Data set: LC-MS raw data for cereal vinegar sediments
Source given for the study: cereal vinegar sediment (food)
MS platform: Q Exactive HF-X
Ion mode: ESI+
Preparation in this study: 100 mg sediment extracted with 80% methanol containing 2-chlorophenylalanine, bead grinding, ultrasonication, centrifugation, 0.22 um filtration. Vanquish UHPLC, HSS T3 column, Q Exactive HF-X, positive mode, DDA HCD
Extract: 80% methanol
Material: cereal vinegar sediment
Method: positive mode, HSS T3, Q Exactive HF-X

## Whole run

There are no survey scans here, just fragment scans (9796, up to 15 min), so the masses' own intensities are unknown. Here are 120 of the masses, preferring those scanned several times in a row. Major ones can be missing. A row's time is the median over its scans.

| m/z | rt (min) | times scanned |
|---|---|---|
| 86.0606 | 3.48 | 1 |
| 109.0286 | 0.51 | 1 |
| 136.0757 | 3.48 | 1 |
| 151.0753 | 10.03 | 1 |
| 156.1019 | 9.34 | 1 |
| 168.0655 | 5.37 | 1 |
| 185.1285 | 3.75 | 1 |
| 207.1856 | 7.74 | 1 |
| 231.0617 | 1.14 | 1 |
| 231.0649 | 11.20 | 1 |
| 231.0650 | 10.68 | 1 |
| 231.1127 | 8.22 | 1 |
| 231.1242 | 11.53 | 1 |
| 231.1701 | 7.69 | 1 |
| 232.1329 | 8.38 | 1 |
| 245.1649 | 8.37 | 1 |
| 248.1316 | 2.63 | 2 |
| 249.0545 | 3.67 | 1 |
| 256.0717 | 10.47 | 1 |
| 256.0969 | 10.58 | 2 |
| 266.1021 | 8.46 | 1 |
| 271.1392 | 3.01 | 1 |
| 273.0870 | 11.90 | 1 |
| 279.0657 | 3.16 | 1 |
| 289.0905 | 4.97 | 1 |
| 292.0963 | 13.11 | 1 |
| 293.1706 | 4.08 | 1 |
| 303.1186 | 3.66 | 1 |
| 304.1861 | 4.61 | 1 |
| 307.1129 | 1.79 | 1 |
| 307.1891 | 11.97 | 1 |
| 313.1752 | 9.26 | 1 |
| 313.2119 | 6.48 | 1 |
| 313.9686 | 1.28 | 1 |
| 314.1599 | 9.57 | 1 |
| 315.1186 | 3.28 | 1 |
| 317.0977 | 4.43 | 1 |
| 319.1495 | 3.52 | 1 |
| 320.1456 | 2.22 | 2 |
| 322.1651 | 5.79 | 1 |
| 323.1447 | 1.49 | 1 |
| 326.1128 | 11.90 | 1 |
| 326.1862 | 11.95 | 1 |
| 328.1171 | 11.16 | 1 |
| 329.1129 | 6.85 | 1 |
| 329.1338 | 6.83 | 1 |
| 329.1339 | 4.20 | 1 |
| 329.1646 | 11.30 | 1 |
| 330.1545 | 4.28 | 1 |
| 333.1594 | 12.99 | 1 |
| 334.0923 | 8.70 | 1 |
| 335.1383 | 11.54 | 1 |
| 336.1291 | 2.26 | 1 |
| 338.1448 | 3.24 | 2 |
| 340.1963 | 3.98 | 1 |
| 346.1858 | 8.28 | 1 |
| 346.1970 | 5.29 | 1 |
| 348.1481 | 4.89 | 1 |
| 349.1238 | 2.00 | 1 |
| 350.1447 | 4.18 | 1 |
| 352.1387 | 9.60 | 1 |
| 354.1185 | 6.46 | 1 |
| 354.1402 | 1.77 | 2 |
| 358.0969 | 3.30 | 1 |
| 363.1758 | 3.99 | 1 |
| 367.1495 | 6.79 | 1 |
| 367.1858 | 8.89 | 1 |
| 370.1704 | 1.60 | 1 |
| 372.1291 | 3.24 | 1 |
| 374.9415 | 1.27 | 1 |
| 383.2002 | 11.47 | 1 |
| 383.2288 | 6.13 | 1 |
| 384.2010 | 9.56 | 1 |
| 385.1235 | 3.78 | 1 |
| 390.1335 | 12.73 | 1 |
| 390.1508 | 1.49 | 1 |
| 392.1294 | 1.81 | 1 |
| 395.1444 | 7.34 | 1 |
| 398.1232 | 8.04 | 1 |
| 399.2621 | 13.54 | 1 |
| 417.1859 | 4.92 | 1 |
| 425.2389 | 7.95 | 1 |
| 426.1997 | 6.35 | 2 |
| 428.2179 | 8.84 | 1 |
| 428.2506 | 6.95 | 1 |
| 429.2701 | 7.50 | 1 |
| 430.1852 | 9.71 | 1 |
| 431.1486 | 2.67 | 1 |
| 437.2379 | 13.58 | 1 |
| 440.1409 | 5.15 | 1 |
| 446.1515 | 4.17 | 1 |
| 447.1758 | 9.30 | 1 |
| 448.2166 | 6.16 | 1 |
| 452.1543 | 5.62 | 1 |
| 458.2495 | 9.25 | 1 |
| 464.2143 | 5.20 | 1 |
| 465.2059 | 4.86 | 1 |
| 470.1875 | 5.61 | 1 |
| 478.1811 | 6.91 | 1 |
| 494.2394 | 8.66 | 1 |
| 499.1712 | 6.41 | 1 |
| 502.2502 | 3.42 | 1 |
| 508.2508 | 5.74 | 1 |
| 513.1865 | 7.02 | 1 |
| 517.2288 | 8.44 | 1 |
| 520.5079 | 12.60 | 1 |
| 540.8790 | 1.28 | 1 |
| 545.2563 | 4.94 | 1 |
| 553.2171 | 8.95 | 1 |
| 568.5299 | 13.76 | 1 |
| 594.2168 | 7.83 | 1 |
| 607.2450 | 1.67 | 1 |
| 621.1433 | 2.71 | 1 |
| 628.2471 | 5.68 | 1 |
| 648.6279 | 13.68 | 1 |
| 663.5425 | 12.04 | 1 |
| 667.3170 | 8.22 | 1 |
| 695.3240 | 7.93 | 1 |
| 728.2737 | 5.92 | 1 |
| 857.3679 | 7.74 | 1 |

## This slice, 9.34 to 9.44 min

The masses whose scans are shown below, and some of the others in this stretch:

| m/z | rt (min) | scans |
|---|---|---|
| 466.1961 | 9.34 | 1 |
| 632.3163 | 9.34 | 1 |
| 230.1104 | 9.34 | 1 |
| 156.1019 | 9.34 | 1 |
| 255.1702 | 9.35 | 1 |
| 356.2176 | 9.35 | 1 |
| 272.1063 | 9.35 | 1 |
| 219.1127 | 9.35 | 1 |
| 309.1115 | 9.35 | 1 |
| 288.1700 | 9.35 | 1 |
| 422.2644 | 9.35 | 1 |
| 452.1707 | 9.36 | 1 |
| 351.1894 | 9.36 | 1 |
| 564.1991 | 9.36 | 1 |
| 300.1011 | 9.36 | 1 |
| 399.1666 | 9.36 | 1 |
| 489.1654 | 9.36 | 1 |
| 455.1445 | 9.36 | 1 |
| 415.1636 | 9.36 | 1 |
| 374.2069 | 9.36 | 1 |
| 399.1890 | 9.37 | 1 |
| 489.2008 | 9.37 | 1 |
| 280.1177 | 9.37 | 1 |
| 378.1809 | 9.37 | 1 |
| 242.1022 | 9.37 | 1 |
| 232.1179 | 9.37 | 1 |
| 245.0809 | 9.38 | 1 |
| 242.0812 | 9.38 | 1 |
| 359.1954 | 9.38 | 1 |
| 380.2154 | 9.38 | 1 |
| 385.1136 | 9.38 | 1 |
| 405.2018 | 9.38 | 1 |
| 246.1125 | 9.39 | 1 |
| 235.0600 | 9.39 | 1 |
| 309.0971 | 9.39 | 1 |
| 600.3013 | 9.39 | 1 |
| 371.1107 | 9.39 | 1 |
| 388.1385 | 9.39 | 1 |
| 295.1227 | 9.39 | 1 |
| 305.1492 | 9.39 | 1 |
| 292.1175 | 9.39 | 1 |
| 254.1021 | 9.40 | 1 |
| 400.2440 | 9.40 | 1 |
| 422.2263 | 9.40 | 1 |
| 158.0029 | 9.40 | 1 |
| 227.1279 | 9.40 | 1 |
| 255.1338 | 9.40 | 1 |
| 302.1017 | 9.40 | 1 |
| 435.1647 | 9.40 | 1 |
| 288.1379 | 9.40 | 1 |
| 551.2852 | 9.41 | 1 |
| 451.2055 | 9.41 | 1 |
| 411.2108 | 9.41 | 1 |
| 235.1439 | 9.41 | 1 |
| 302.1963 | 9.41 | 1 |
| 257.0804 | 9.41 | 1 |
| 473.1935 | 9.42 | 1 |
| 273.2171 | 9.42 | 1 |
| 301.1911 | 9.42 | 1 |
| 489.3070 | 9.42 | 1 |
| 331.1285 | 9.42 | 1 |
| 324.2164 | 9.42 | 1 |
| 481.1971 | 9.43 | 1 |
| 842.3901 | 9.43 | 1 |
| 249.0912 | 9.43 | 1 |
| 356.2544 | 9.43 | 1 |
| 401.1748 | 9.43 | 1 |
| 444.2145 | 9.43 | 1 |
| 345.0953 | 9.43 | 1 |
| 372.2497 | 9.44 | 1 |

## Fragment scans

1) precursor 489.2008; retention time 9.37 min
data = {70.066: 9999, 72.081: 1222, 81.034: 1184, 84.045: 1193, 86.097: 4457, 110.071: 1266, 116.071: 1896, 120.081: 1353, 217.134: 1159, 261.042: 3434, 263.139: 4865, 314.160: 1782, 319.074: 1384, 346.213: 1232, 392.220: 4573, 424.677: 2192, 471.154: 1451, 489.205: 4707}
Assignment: By mass alone: 120.081 C8H10N+, 116.071 C5H10NO2+, 110.071 C5H8N3+, 86.097 C5H12N+, 84.045 C4H6NO+, 81.034 C5H5O+, 72.081 C4H10N+, 70.066 C4H8N+. Formula: undetermined. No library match.

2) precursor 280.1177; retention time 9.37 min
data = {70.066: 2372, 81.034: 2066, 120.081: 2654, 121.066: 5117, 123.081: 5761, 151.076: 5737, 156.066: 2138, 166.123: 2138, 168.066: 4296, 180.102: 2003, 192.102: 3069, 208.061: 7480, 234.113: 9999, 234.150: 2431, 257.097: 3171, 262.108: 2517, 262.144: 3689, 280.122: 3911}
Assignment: Ion C14H18NO5+, likely [M+H]+ of C14H17NO5; structure open. (p = 0.87).
Peak formulas, by exact mass: 70.066 = C4H8N+ | 81.034 = C5H5O+ (C9H13NO4 lost) | 120.081 = C8H10N+ (C6H8O5 lost) | 121.066 = C8H9O+ (C6H9NO4 lost) | 123.081 = C8H11O+ (C6H7NO4 lost) | 151.076 = C9H11O2+ (C5H7NO3 lost) | 156.066 = C7H10NO3+ (C7H8O2 lost) | 166.123 = C10H16NO+ (C4H2O4 lost) | 168.066 = C8H10NO3+ (C6H8O2 lost) | 180.102 = C10H14NO2+ (C4H4O3 lost) | 192.102 = C11H14NO2+ (C3H4O3 lost) | 208.061 = C10H10NO4+ (C4H8O lost) | 234.113 = C13H16NO3+ (CH2O2 lost) | 262.108 = C14H16NO4+ (H2O lost) | 280.122 = C14H18NO5+ precursor

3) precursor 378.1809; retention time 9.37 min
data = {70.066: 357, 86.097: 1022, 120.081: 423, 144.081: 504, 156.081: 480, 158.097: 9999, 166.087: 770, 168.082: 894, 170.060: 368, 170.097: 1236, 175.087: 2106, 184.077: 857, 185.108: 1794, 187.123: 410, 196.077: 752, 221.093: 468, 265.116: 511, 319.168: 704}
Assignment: Ion C22H24N3O3+, likely [M+H]+ of C22H23N3O3; structure open. (p = 0.99).
Peak formulas, by exact mass: 86.097 = C5H12N+ | 120.081 = C8H10N+ | 144.081 = C10H10N+ | 156.081 = C11H10N+ | 158.097 = C11H12N+ | 166.087 = C9H12NO2+ | 168.082 = C12H10N+ | 170.097 = C12H12N+ | 175.087 = C10H11N2O+ | 184.077 = C12H10NO+ (C10H14N2O2 lost) | 185.108 = C12H13N2+ (C10H11NO3 lost) | 187.123 = C12H15N2+ (C10H9NO3 lost) | 196.077 = C13H10NO+ (C9H14N2O2 lost) | 221.093 = C11H13N2O3+ (C11H11N lost)

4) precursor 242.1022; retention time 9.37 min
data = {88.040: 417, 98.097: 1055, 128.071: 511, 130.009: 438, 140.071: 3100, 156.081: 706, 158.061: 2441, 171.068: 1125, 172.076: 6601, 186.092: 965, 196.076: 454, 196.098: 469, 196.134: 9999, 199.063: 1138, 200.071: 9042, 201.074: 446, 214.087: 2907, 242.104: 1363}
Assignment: Best ion formula, uncertain: C11H16NO5+. This ion alone may not settle the call.

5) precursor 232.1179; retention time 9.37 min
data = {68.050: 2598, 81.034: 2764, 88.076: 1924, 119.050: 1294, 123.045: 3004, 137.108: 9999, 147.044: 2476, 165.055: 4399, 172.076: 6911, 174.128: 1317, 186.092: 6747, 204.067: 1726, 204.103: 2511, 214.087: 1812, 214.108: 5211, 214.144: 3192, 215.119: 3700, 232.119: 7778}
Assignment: Best ion formula, uncertain: C10H18NO5+.

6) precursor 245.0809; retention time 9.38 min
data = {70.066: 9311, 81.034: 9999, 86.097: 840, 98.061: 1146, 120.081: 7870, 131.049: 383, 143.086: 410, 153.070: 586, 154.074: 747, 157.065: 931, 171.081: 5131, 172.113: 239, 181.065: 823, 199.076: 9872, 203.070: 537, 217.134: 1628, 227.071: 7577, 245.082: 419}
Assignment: Mass differences fit H2O to 227.071, CH2O2 to 199.076, C2H2O3 to 171.081. By mass alone: 98.061 C5H8NO+, 86.097 C5H12N+, 81.034 C5H5O+, 70.066 C4H8N+. Formula: undetermined. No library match.

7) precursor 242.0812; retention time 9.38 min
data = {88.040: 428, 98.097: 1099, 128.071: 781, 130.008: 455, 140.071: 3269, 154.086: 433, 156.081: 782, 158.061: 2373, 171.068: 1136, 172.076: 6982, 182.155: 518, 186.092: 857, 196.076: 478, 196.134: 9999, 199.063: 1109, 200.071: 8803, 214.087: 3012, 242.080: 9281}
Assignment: Mass differences fit CO to 214.087, C2H2O to 200.071. By mass alone: 156.081 C11H10N+, 140.071 C7H10NO2+, 128.071 C6H10NO2+, 98.097 C6H12N+. Formula: undetermined. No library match.

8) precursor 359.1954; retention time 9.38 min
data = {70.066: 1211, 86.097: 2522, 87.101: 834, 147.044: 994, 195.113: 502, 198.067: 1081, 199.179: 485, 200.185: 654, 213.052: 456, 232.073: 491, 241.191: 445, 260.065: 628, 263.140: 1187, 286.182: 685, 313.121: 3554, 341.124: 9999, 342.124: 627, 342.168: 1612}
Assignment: By mass alone: 86.097 C5H12N+, 70.066 C4H8N+. Formula: undetermined. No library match.

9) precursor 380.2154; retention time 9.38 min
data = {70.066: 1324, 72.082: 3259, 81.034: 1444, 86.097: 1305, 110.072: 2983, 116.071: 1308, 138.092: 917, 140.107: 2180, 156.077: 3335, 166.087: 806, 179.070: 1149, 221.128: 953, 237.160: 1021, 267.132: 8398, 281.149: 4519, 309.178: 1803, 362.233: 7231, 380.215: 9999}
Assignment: By mass alone: 156.077 C6H10N3O2+, 116.071 C5H10NO2+, 110.072 C5H8N3+, 86.097 C5H12N+, 81.034 C5H5O+, 72.082 C4H10N+, 70.066 C4H8N+. Formula: undetermined. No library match.

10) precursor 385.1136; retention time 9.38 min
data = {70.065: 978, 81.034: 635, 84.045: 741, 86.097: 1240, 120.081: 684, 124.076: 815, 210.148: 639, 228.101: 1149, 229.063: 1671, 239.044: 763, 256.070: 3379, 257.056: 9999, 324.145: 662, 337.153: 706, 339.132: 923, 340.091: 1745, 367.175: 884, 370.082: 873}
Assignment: By mass alone: 120.081 C8H10N+, 86.097 C5H12N+, 84.045 C4H6NO+, 81.034 C5H5O+, 70.065 C4H8N+. Formula candidates: C18H17N4O6+, score 0.30. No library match.

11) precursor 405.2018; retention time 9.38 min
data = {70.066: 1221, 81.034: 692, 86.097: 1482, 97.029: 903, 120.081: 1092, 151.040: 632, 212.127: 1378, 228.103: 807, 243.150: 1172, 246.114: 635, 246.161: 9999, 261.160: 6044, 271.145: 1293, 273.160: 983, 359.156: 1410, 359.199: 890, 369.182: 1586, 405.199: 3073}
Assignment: The ion is C21H29N2O6+. This ion alone may not settle the call. (p = 0.91).
Peak formulas, by exact mass: 70.066 = C4H8N+ | 81.034 = C5H5O+ | 86.097 = C5H12N+ | 97.029 = C5H5O2+ | 120.081 = C8H10N+ | 151.040 = C8H7O3+ | 228.103 = C14H14NO2+ (C7H15NO4 lost) | 243.150 = C15H19N2O+ (C6H10O5 lost) | 246.114 = C14H16NO3+ (C7H13NO3 lost) | 261.160 = C15H21N2O2+ (C6H8O4 lost) | 271.145 = C16H19N2O2+ (C5H10O4 lost) | 273.160 = C16H21N2O2+ (C5H8O4 lost) | 359.199 = C20H27N2O4+ (CH2O2 lost) | 369.182 = C21H25N2O4+ (2 H2O lost) | 405.199 = C21H29N2O6+ precursor

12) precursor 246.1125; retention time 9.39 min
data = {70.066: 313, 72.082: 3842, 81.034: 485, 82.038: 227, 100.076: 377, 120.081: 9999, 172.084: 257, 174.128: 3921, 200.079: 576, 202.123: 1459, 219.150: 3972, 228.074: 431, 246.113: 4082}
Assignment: The ion is C14H16NO3+. (p = 0.96).
Peak formulas, by exact mass: 72.082 = C4H10N+ (C10H6O3 lost) | 81.034 = C5H5O+ (C9H11NO2 lost) | 120.081 = C8H10N+ (C6H6O3 lost) | 174.128 = C12H16N+ (C2O3 lost) | 202.123 = C13H16NO+ (CO2 lost) | 246.113 = C14H16NO3+ precursor

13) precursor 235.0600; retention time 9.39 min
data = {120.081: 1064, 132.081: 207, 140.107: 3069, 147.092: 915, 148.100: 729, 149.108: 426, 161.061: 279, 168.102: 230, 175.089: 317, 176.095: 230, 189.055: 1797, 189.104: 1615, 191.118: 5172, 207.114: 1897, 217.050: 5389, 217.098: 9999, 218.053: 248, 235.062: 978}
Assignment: Mass differences fit H2O to 217.050, CH2O2 to 189.055. Formula: undetermined. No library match.

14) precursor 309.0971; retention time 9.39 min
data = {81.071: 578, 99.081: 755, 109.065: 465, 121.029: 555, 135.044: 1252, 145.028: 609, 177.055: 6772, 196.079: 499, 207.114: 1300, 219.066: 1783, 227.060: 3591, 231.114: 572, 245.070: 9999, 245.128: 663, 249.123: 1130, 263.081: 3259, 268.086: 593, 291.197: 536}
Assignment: Likely calcium adduct ion: CaC9H21N2O7+. (p = 0.55)

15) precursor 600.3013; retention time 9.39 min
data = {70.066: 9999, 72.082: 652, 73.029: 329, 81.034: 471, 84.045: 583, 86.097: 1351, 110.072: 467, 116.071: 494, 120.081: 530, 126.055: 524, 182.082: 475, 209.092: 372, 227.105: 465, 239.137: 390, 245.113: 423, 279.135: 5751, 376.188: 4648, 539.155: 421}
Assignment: By mass alone: 126.055 C6H8NO2+, 120.081 C8H10N+, 86.097 C5H12N+, 72.082 C4H10N+, 70.066 C4H8N+. Formula: undetermined. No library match.

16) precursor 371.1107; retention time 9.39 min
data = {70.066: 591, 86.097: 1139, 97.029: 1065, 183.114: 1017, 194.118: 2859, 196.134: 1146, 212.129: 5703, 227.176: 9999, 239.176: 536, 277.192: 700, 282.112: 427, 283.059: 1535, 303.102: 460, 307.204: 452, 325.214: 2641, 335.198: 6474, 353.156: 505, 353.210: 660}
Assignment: By mass alone: 97.029 C5H5O2+, 86.097 C5H12N+, 70.066 C4H8N+. Formula: undetermined. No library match.

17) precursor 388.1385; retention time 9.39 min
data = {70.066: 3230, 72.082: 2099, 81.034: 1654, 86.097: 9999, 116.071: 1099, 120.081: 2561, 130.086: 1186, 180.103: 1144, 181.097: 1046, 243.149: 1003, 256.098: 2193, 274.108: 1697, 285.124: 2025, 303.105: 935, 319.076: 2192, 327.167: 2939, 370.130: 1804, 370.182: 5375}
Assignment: Best ion formula, uncertain: C20H22NO7+. (p = 0.56).
Peak formulas, by exact mass: 70.066 = C4H8N+ | 72.082 = C4H10N+ | 81.034 = C5H5O+ | 86.097 = C5H12N+ | 116.071 = C5H10NO2+ | 120.081 = C8H10N+ | 130.086 = C6H12NO2+ | 180.103 = C10H14NO2+ | 256.098 = C15H14NO3+ (C5H8O4 lost) | 274.108 = C15H16NO4+ (C5H6O3 lost) | 370.130 = C20H20NO6+ (H2O lost)

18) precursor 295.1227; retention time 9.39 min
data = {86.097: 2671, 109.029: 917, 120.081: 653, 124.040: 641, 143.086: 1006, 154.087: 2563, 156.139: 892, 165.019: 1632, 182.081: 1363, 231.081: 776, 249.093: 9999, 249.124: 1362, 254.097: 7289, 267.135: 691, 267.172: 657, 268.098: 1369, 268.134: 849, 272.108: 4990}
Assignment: By mass alone: 156.139 C9H18NO+, 154.087 C8H12NO2+, 143.086 C11H11+, 124.040 C6H6NO2+, 120.081 C8H10N+, 109.029 C6H5O2+, 86.097 C5H12N+. Formula: undetermined. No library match.

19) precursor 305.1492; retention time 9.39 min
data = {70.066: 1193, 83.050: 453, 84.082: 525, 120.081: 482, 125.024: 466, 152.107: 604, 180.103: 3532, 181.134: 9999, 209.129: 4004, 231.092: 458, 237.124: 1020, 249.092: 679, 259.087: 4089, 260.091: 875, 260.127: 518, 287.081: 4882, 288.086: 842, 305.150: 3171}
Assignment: Ion C16H21N2O4+, likely [M+H]+ of C16H20N2O4; structure open. (p = 0.85).
Peak formulas, by exact mass: 70.066 = C4H8N+ | 83.050 = C5H7O+ | 84.082 = C5H10N+ | 120.081 = C8H10N+ (C8H11NO4 lost) | 125.024 = C6H5O3+ (C10H16N2O lost) | 152.107 = C9H14NO+ (C7H7NO3 lost) | 180.103 = C10H14NO2+ (C6H7NO2 lost) | 181.134 = C10H17N2O+ (C6H4O3 lost) | 209.129 = C11H17N2O2+ (C5H4O2 lost) | 237.124 = C12H17N2O3+ (C4H4O lost) | 305.150 = C16H21N2O4+ precursor

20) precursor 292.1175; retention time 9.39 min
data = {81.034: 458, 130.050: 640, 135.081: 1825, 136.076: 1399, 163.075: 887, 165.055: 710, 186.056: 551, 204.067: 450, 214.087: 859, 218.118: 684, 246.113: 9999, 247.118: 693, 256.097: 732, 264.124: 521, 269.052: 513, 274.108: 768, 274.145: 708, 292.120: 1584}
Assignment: Ion C15H18NO5+, likely [M+H]+ of C15H17NO5; structure open. (p = 0.85).
Peak formulas, by exact mass: 81.034 = C5H5O+ | 130.050 = C5H8NO3+ (C10H10O2 lost) | 135.081 = C9H11O+ (C6H7NO4 lost) | 136.076 = C8H10NO+ (C7H8O4 lost) | 163.075 = C10H11O2+ (C5H7NO3 lost) | 165.055 = C9H9O3+ (C6H9NO2 lost) | 186.056 = C11H8NO2+ (C4H10O3 lost) | 204.067 = C11H10NO3+ (C4H8O2 lost) | 214.087 = C13H12NO2+ (C2H6O3 lost) | 218.118 = C13H16NO2+ (C2H2O3 lost) | 246.113 = C14H16NO3+ (CH2O2 lost) | 256.097 = C15H14NO3+ (2 H2O lost) | 264.124 = C14H18NO4+ (CO lost) | 274.108 = C15H16NO4+ (H2O lost) | 292.120 = C15H18NO5+ precursor

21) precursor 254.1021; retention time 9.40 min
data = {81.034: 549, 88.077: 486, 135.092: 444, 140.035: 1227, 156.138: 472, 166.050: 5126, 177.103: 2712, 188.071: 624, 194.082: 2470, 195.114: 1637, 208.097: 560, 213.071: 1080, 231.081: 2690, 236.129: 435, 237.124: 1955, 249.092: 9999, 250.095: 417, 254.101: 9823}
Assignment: Mass differences fit C2H4O2 to 194.082. By mass alone: 140.035 C6H6NO3+, 81.034 C5H5O+. Formula: undetermined. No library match.

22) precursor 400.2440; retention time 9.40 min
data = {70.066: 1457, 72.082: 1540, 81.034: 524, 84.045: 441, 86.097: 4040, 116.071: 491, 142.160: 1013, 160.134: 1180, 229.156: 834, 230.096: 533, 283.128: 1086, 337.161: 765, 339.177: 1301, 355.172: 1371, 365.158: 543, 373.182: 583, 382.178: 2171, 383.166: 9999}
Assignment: By mass alone: 160.134 C8H18NO2+, 142.160 C9H20N+, 86.097 C5H12N+, 81.034 C5H5O+, 72.082 C4H10N+, 70.066 C4H8N+. Formula: undetermined. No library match.

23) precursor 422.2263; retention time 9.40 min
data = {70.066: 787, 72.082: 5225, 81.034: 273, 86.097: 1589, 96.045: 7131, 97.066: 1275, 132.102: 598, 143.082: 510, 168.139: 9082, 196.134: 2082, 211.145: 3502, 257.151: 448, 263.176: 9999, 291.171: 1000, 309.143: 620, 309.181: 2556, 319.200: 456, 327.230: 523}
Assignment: By mass alone: 168.139 C10H18NO+, 143.082 C6H11N2O2+, 132.102 C6H14NO2+, 97.066 C6H9O+, 96.045 C5H6NO+, 86.097 C5H12N+, 72.082 C4H10N+, 70.066 C4H8N+. Formula candidates: C19H33N3NaO6+, score 0.12. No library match.

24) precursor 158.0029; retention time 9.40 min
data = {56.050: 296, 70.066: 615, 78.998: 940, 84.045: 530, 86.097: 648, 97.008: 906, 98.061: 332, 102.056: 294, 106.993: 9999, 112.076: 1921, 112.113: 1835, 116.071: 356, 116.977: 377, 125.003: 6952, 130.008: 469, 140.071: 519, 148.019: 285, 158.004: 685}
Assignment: Formula: undetermined. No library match.

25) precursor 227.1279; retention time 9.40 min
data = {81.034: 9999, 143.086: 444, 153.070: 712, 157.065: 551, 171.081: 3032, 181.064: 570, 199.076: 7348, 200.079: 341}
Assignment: Ion C12H19O4+, likely [M+H]+ of C12H18O4; structure open.

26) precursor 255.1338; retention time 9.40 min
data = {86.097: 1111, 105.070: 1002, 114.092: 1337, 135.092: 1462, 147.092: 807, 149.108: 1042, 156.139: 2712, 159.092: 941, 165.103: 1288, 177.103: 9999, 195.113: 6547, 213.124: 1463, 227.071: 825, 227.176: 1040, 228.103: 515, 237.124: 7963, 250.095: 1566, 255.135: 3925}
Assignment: Ion C12H19N2O4+, likely [M+H]+ of C12H18N2O4; structure open. (p = 0.94).
Peak formulas, by exact mass: 86.097 = C5H12N+ (C7H7NO4 lost) | 105.070 = C8H9+ (C4H10N2O4 lost) | 114.092 = C6H12NO+ (C6H7NO3 lost) | 135.092 = C8H11N2+ (C4H8O4 lost) | 147.092 = C9H11N2+ (C3H8O4 lost) | 149.108 = C9H13N2+ (C3H6O4 lost) | 156.139 = C9H18NO+ (C3HNO3 lost) | 159.092 = C10H11N2+ | 165.103 = C9H13N2O+ (C3H6O3 lost) | 177.103 = C10H13N2O+ (C2H6O3 lost) | 195.113 = C10H15N2O2+ (C2H4O2 lost) | 213.124 = C10H17N2O3+ (C2H2O lost) | 237.124 = C12H17N2O3+ (H2O lost) | 255.135 = C12H19N2O4+ precursor

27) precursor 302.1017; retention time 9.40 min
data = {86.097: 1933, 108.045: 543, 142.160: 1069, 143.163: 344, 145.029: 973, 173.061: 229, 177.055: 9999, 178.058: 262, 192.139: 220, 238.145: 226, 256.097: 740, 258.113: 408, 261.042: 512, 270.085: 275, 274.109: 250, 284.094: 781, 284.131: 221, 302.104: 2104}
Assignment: Best ion formula, uncertain: C16H16NO5+. (p = 0.84).
Peak formulas, by exact mass: 108.045 = C6H6NO+ (C10H10O4 lost) | 145.029 = C9H5O2+ (C7H11NO3 lost) | 177.055 = C10H9O3+ (C6H7NO2 lost) | 256.097 = C15H14NO3+ (CH2O2 lost) | 258.113 = C15H16NO3+ (CO2 lost) | 284.094 = C16H14NO4+ (H2O lost) | 302.104 = C16H16NO5+ precursor

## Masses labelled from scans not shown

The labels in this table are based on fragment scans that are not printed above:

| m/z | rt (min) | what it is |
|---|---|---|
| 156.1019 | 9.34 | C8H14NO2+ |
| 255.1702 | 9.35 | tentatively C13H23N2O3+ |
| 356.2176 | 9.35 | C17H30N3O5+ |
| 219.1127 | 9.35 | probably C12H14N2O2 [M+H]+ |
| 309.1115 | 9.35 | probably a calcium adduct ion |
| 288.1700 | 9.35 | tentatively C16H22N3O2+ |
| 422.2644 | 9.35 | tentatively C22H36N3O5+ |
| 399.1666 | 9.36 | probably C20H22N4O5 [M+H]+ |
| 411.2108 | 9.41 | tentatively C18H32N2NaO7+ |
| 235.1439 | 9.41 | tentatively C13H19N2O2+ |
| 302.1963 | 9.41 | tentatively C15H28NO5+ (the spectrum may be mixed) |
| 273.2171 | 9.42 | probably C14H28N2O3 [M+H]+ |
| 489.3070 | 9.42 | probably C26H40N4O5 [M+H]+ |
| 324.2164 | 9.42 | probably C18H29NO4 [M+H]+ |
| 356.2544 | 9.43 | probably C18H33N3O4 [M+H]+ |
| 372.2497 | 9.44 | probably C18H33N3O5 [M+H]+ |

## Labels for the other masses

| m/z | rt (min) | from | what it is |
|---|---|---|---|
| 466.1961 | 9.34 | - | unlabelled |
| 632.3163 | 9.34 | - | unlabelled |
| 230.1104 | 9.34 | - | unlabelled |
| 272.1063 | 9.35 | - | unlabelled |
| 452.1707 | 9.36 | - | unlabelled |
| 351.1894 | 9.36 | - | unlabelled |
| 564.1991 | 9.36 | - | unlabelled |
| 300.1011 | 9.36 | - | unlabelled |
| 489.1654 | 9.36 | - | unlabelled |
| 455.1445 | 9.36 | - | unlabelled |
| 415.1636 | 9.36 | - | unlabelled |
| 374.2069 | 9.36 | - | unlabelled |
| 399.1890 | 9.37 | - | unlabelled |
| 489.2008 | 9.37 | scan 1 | unlabelled |
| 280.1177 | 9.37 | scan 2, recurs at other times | probably C14H17NO5 [M+H]+ (perhaps background, or a peak's tail) |
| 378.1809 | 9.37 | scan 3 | probably C22H23N3O3 [M+H]+ |
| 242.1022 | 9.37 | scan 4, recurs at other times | tentatively C11H16NO5+ (perhaps background, or a peak's tail) |
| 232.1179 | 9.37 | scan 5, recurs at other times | tentatively C10H18NO5+ (perhaps background, or a peak's tail) |
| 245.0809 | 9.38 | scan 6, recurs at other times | unlabelled (perhaps background, or a peak's tail) |
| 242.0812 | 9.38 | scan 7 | unlabelled |
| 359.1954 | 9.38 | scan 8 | unlabelled |
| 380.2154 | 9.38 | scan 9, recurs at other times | unlabelled (perhaps background, or a peak's tail) |
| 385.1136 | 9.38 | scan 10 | unlabelled |
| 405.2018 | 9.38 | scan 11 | probably C21H29N2O6+ |
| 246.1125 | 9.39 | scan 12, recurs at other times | C14H16NO3+ (perhaps background, or a peak's tail) |
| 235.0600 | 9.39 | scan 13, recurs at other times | unlabelled (perhaps background, or a peak's tail) |
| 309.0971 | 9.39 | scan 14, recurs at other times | probably a calcium adduct ion (perhaps background, or a peak's tail) |
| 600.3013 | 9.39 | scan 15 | unlabelled |
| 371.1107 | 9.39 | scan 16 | unlabelled |
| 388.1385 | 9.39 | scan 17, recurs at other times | tentatively C20H22NO7+ (perhaps background, or a peak's tail) |
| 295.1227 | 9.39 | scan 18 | unlabelled |
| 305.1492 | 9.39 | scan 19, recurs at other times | probably C16H20N2O4 [M+H]+ (perhaps background, or a peak's tail) |
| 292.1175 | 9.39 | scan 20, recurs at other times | probably C15H17NO5 [M+H]+ (perhaps background, or a peak's tail) |
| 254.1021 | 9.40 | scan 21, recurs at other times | unlabelled (perhaps background, or a peak's tail) |
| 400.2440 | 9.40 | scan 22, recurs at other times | unlabelled (perhaps background, or a peak's tail) |
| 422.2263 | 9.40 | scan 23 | unlabelled |
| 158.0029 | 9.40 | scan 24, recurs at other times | unlabelled (perhaps background, or a peak's tail) |
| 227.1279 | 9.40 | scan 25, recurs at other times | probably C12H18O4 [M+H]+ (perhaps background, or a peak's tail) |
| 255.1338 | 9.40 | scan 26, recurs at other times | probably C12H18N2O4 [M+H]+ (perhaps background, or a peak's tail) |
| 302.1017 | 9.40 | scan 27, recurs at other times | tentatively C16H16NO5+ (perhaps background, or a peak's tail) |
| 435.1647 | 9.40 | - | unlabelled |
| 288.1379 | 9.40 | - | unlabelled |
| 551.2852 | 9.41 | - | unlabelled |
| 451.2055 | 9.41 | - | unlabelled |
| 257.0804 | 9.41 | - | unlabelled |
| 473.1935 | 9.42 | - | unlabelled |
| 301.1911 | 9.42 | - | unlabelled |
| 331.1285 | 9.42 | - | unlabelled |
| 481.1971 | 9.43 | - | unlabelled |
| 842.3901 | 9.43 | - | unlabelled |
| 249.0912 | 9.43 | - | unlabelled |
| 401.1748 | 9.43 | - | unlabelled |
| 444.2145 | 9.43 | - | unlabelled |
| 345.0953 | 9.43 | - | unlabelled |